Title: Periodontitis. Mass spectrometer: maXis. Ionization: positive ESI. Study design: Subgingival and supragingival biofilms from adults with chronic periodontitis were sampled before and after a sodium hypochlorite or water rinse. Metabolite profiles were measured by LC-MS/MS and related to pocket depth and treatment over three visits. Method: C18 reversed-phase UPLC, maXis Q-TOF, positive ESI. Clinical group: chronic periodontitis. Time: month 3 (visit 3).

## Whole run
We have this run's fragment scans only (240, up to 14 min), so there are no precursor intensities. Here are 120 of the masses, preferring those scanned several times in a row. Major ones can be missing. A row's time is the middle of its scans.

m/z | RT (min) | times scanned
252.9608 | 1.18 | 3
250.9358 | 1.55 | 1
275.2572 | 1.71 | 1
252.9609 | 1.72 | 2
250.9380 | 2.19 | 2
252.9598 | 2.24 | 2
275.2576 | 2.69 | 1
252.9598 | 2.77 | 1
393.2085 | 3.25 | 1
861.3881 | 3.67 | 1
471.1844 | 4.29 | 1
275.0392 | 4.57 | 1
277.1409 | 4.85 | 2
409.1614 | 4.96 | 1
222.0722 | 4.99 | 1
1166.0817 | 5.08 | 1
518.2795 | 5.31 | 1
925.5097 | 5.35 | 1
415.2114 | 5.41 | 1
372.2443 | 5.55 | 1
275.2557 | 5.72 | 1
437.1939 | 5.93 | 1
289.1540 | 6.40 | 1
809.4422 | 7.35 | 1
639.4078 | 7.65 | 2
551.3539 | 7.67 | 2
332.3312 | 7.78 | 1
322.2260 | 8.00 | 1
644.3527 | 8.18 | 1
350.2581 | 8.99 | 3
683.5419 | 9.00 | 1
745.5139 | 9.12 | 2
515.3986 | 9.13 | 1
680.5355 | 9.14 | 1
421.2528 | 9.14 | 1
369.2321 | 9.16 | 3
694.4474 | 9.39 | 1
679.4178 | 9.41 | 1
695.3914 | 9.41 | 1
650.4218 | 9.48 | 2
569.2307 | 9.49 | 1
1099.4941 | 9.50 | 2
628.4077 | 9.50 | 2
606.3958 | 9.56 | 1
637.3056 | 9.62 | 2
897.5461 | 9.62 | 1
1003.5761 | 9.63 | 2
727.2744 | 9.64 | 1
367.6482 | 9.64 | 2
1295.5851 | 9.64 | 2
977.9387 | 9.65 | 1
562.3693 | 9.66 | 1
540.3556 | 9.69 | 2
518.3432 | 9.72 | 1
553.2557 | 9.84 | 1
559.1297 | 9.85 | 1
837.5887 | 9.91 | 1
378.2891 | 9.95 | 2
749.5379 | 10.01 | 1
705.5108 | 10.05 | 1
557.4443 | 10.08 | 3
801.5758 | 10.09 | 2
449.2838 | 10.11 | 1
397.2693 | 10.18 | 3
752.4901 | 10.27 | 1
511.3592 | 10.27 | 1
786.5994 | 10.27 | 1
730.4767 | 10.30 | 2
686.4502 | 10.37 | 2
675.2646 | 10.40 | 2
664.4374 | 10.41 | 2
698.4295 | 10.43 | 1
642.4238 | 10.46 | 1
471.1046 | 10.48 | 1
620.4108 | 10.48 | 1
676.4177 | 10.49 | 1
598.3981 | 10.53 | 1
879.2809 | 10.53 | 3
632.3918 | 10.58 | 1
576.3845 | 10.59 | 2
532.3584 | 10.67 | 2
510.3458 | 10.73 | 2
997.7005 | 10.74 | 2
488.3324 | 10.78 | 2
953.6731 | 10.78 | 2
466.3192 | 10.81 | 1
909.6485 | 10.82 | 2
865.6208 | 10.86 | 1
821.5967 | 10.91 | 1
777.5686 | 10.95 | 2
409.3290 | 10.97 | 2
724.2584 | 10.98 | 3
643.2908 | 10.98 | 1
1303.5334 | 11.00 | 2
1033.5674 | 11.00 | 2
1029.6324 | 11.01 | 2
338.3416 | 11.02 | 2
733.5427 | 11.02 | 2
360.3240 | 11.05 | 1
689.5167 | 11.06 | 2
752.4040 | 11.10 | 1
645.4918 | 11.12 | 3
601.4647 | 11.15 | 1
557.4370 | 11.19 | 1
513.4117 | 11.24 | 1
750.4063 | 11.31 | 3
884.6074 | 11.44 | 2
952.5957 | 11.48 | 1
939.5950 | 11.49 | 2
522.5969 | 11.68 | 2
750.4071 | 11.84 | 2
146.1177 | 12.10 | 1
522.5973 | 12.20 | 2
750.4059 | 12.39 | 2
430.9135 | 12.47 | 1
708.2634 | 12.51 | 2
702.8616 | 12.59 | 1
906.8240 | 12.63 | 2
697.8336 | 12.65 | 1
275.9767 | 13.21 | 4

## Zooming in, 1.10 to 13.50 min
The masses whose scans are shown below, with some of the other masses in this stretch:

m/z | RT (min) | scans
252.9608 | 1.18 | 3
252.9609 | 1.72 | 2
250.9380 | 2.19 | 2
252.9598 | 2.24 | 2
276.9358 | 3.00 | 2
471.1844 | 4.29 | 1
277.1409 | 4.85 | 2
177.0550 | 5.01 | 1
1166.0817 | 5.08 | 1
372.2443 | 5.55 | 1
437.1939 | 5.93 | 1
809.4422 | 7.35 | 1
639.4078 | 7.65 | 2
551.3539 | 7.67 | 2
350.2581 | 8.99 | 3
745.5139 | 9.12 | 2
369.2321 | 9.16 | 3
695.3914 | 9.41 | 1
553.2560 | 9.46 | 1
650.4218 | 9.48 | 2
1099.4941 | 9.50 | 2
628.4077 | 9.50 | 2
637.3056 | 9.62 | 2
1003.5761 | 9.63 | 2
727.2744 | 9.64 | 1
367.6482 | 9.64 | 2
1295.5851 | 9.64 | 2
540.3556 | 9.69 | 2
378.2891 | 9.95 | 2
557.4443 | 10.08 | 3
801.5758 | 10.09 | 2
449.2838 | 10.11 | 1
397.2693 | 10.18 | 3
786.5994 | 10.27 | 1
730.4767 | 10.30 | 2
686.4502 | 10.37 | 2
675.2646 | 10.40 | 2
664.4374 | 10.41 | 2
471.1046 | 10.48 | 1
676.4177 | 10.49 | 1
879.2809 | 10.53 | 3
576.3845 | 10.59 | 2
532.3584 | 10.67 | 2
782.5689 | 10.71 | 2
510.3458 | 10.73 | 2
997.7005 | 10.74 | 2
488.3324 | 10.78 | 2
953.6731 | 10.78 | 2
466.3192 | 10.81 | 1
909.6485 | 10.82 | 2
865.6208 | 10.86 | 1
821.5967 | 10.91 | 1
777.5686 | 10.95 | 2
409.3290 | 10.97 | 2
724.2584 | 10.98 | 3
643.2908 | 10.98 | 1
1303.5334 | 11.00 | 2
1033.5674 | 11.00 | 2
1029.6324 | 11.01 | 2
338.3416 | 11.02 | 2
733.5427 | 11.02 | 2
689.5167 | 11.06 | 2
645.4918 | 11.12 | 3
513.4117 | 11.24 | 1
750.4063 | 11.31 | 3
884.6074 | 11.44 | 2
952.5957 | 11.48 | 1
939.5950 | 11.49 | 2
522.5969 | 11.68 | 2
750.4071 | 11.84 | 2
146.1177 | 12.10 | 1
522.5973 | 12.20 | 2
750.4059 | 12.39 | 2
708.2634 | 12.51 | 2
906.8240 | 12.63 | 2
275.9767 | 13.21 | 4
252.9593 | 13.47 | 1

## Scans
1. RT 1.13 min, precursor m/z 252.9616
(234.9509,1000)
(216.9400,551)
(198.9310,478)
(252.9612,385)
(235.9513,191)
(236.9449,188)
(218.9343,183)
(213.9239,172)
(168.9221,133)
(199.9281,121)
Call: Reads as inorganic or metal-containing ion. This scan alone may not settle the call.

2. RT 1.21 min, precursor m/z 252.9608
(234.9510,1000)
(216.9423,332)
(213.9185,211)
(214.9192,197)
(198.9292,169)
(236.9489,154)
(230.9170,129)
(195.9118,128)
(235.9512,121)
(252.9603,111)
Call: Reads as inorganic or metal-containing ion. This scan alone may not settle the call.

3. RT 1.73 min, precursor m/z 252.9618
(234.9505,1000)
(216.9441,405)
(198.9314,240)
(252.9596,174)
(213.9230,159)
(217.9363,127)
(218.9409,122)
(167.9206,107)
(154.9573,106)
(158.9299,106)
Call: Reads as inorganic or metal-containing ion. This scan alone may not settle the call.

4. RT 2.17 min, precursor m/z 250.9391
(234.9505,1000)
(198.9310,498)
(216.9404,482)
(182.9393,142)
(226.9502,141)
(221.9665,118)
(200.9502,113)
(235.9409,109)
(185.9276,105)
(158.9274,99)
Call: Reads as inorganic or metal-containing ion. This scan alone may not settle the call.

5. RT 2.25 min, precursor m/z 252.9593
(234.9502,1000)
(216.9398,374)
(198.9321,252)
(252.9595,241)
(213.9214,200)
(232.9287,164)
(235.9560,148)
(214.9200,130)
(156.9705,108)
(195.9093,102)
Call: Reads as inorganic or metal-containing ion. This scan alone may not settle the call.

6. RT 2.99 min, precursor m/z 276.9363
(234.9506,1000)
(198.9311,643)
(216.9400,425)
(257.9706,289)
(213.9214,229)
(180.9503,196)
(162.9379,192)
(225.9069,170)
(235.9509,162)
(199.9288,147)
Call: Reads as inorganic or metal-containing ion.

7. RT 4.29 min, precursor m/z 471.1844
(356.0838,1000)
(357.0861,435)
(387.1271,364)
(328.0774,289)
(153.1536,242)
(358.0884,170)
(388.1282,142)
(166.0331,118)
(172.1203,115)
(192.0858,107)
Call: Likely CNC(=O)c1ccccc1Sc1ccc2c(C=Cc3ccccn3)nn(C3CCCCO3)c2c1 (C27H26N4O2S, [M+H]+).
Structure candidates for C27H26N4O2S [M+H]+, most likely first:
- CNC(=O)c1ccccc1Sc1ccc2c(C=Cc3ccccn3)nn(C3CCCCO3)c2c1 0.72
- something else 0.28
Annotated peaks:
- 166.0331 = C8H8NOS+ (piece *Sc1ccccc1C(=O)NC)
- 192.0858 = C11H14NS+
- 328.0774 = C21H14NOS+ loss of C6H13N3O
- 356.0838 = C21H14N3OS+ loss of C6H13NO
- 387.1271 = C22H19N4OS+ (piece *n1nc(C=Cc2ccccn2)c2ccc(Sc3ccccc3C(=O)NC)cc21)

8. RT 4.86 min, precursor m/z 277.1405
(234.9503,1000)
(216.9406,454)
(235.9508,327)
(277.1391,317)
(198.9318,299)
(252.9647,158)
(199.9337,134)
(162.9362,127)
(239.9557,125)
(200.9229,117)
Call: Reads as inorganic or metal-containing ion. This scan alone may not settle the call.

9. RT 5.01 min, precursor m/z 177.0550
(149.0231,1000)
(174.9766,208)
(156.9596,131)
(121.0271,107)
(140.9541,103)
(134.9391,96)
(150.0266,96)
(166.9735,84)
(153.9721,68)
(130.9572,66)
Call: C10H9O3+; most likely C10H8O3 as [M+H]+. No structure assigned.
Annotated peaks:
- 121.0271 = C7H5O2+ loss of C3H4O
- 149.0231 = C8H5O3+ loss of C2H4

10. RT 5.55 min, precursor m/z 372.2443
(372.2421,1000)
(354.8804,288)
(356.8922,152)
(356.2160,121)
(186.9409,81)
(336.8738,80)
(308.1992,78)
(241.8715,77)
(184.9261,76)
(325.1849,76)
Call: Best ion formula, uncertain: C25H30N3+.

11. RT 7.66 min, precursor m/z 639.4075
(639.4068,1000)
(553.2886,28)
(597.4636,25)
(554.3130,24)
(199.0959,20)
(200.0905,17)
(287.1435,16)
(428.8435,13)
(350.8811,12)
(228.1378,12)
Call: Best ion formula, uncertain: C33H60NaO10+.

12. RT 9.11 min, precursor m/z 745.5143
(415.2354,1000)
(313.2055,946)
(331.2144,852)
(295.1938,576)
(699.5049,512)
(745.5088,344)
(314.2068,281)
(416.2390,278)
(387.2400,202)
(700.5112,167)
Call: Precursor loses CH2O2 to 699.5049. Ranked ion formulas (unconfirmed): C46H69N2O6+, score 0.08.

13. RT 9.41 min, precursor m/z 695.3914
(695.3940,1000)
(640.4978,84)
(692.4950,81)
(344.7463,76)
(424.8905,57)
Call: Best ion formula, uncertain: C39H60KO8+. This ion alone may not settle the call.

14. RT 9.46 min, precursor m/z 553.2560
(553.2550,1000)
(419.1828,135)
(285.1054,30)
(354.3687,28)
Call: Best ion formula, uncertain: C33H38NaO6+.

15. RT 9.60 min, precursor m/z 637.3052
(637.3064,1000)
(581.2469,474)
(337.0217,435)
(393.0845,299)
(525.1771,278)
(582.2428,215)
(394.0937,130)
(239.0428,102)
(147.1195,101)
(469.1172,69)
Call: Best ion formula, uncertain: C33H51O8P2+.
Structure candidates for C33H50O8P2 [M+H]+, most likely first:
- CC(C)(C)c1ccc(OP2(=O)OCC3(CO2)COP(=O)(Oc2ccc(C(C)(C)C)cc2C(C)(C)C)OC3)c(C(C)(C)C)c1 0.47
- something else 0.53
Annotated peaks:
- 239.0428 = C4H17O7P2+
- 393.0845 = C15H23O8P2+
- 469.1172 = C21H27O8P2+ loss of C12H24
- 525.1771 = C25H35O8P2+ loss of C8H16
- 581.2469 = C29H43O8P2+ loss of C4H8
- 637.3064 = C33H51O8P2+ precursor

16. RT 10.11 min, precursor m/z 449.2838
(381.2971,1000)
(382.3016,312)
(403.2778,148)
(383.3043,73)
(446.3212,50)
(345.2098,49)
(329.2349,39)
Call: Precursor loses CH2O2 to 403.2778. Ranked ion formulas (unconfirmed): C25H41N2O3S+, score 0.31.

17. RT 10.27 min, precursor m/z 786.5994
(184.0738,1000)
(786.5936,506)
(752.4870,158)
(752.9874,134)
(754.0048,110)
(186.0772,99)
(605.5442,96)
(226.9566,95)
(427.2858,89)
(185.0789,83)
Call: Lipid: PC 36:2 (C44H84NO8P, [M+H]+).
Annotated peaks:
- 184.0738 = C5H15NO4P+
- 786.5936 = C44H85NO8P+ precursor

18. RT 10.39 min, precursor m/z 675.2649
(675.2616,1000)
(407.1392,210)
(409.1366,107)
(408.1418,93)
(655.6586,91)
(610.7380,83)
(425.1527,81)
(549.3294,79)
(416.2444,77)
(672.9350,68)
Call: No confident match or formula.

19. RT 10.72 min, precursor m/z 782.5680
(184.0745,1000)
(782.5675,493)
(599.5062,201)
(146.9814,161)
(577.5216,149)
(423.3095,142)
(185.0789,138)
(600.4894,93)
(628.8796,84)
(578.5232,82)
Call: The ion is C42H82NNaO8P+.
Annotated peaks:
- 146.9814 = C2H5NaO4P+
- 782.5675 = C42H82NNaO8P+ precursor

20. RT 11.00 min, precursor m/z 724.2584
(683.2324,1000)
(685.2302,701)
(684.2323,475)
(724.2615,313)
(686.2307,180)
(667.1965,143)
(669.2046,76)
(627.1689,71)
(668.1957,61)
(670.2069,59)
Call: Ranked ion formulas (unconfirmed): C37H42NO14+, score 0.09.

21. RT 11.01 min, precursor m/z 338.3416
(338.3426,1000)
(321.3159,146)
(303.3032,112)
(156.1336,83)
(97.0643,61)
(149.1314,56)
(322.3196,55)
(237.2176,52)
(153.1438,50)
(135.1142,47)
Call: Probably FA 22:1 amide, C22H43NO, as [M+H]+.
Annotated peaks:
- 97.0643 = C6H9O+
- 149.1314 = C11H17+
- 303.3032 = C22H39+ loss of H2O + NH3
- 321.3159 = C22H41O+ loss of NH3
- 338.3426 = C22H44NO+ precursor

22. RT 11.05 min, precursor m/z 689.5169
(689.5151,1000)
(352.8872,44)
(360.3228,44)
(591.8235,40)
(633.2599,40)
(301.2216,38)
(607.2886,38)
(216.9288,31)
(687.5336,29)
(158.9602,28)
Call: Best ion formula, uncertain: C38H74O8P+. This scan alone may not settle the call.

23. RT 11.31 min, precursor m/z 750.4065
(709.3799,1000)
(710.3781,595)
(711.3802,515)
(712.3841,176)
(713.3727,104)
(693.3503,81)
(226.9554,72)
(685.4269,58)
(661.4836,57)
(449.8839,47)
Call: Ranked ion formulas (unconfirmed): C39H60NO13+, score 0.11.

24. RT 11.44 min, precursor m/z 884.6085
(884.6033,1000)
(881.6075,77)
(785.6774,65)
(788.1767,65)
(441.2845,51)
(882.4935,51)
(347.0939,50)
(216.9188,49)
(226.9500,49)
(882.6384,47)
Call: Best ion formula, uncertain: C46H87NNaO13+. This scan alone may not settle the call.

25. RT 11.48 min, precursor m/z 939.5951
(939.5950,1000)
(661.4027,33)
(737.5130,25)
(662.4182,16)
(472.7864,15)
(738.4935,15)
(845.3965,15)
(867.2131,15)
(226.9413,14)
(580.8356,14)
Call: Best ion formula, uncertain: C56H84NaO10+. This scan alone may not settle the call.

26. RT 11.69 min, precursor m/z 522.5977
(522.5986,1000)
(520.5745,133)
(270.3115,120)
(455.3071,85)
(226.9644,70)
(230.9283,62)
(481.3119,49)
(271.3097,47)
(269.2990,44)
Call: Best ion formula, uncertain: C36H76N+.

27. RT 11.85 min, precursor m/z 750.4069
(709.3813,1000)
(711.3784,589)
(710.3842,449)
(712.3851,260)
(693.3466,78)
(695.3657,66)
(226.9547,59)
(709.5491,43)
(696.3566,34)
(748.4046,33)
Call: Ranked ion formulas (unconfirmed): C39H60NO13+, score 0.12.

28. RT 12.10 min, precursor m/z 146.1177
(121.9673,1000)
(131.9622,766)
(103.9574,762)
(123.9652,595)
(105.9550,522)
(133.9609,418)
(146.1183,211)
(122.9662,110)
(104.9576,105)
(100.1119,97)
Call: Best ion formula, uncertain: C7H16NO2+. Some main peaks are unassigned, so the spectrum may be mixed.

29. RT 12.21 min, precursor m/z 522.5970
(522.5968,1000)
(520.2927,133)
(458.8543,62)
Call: Best ion formula, uncertain: C36H76N+. This scan alone may not settle the call.

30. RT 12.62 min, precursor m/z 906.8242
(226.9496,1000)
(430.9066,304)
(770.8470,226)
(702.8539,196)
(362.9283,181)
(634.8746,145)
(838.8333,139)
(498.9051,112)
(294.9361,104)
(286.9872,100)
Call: Reads as salt cluster ion. This scan alone may not settle the call.

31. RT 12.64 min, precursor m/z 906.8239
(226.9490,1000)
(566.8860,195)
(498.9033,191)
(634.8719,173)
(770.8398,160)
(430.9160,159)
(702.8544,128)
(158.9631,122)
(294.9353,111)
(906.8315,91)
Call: Reads as salt cluster ion.

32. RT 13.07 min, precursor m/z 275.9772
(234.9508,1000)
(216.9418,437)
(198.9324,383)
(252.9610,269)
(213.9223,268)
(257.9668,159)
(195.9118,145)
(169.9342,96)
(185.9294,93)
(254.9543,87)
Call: Reads as inorganic or metal-containing ion.

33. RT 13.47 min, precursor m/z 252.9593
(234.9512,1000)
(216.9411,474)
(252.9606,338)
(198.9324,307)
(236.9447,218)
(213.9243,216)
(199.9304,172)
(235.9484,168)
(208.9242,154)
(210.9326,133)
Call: Reads as inorganic or metal-containing ion. This scan alone may not settle the call.

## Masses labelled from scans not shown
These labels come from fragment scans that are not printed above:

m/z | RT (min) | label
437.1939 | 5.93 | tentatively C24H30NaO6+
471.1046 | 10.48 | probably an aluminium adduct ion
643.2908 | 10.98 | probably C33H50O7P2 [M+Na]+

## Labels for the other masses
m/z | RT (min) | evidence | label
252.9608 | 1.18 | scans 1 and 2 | probably an inorganic or metal-containing ion
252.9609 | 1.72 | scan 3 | probably an inorganic or metal-containing ion
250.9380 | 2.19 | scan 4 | probably an inorganic or metal-containing ion
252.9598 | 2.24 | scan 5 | probably an inorganic or metal-containing ion
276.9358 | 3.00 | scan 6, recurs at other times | probably an inorganic or metal-containing ion (perhaps background, or a peak's tail)
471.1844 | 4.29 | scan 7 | likely CNC(=O)c1ccccc1Sc1ccc2c(C=Cc3ccccn3)nn(C3CCCCO3)c2c1, C27H26N4O2S [M+H]+
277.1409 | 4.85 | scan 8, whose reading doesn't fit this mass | not assigned
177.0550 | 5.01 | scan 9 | probably C10H8O3 [M+H]+
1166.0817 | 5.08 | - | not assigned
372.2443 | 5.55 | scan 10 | tentatively C25H30N3+
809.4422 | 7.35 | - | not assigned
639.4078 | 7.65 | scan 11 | tentatively C33H60NaO10+, in a PEG-type series, so probably a contaminant
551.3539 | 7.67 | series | likely an ethoxylated polymer, one of a series with steps of C2H4O
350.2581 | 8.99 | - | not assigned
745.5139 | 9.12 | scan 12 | not assigned
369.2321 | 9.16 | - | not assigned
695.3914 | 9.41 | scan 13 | tentatively C39H60KO8+
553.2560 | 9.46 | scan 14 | tentatively C33H38NaO6+
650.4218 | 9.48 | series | likely an ethoxylated polymer, one of a series with steps of C2H4O
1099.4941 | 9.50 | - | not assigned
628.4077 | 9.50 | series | likely an ethoxylated polymer, one of a series with steps of C2H4O
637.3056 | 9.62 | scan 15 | tentatively C33H51O8P2+
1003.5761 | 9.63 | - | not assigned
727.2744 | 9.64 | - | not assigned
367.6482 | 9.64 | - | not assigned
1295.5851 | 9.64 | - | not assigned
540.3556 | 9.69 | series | likely an ethoxylated polymer, one of a series with steps of C2H4O
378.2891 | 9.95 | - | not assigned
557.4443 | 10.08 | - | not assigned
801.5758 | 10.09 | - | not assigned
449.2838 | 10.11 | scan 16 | not assigned
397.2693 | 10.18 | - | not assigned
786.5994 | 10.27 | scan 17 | PC 36:2, C44H84NO8P [M+H]+
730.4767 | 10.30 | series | likely an ethoxylated polymer, one of a series with steps of C2H4O
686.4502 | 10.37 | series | likely an ethoxylated polymer, one of a series with steps of C2H4O
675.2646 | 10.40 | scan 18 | not assigned
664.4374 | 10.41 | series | likely an ethoxylated polymer, one of a series with steps of C2H4O
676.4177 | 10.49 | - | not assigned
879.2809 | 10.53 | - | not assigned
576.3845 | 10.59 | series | likely an ethoxylated polymer, one of a series with steps of C2H4O
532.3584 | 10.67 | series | likely an ethoxylated polymer, one of a series with steps of C2H4O
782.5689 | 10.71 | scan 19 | C42H82NNaO8P+
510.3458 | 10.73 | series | likely an ethoxylated polymer, one of a series with steps of C2H4O
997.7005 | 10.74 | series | likely an ethoxylated polymer, one of a series with steps of C2H4O
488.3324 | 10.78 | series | likely an ethoxylated polymer, one of a series with steps of C2H4O
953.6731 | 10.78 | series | likely an ethoxylated polymer, one of a series with steps of C2H4O
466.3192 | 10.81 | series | likely an ethoxylated polymer, one of a series with steps of C2H4O
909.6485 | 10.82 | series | likely an ethoxylated polymer, one of a series with steps of C2H4O
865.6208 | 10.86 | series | likely an ethoxylated polymer, one of a series with steps of C2H4O
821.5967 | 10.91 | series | likely an ethoxylated polymer, one of a series with steps of C2H4O
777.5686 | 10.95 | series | likely an ethoxylated polymer, one of a series with steps of C2H4O
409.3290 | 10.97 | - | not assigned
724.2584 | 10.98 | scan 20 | not assigned
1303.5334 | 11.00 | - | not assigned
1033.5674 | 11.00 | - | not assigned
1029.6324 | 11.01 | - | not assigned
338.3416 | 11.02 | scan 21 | likely FA 22:1 amide, C22H43NO [M+H]+, usually a lab contaminant
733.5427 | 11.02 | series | likely an ethoxylated polymer, one of a series with steps of C2H4O
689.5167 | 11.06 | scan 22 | tentatively C38H74O8P+, in a PEG-type series, so probably a contaminant
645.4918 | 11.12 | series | likely an ethoxylated polymer, one of a series with steps of C2H4O
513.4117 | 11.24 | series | likely an ethoxylated polymer, one of a series with steps of C2H4O
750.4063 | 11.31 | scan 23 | not assigned
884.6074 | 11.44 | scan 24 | tentatively C46H87NNaO13+
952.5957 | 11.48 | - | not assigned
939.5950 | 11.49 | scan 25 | tentatively C56H84NaO10+
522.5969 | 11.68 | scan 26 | tentatively C36H76N+
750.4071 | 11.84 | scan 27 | not assigned
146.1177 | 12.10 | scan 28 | tentatively C7H16NO2+ (the spectrum may be mixed)
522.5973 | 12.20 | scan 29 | tentatively C36H76N+
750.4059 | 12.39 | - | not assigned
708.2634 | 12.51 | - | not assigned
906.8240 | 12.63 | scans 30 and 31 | probably a salt cluster ion
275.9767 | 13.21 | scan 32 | probably an inorganic or metal-containing ion
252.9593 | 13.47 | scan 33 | probably an inorganic or metal-containing ion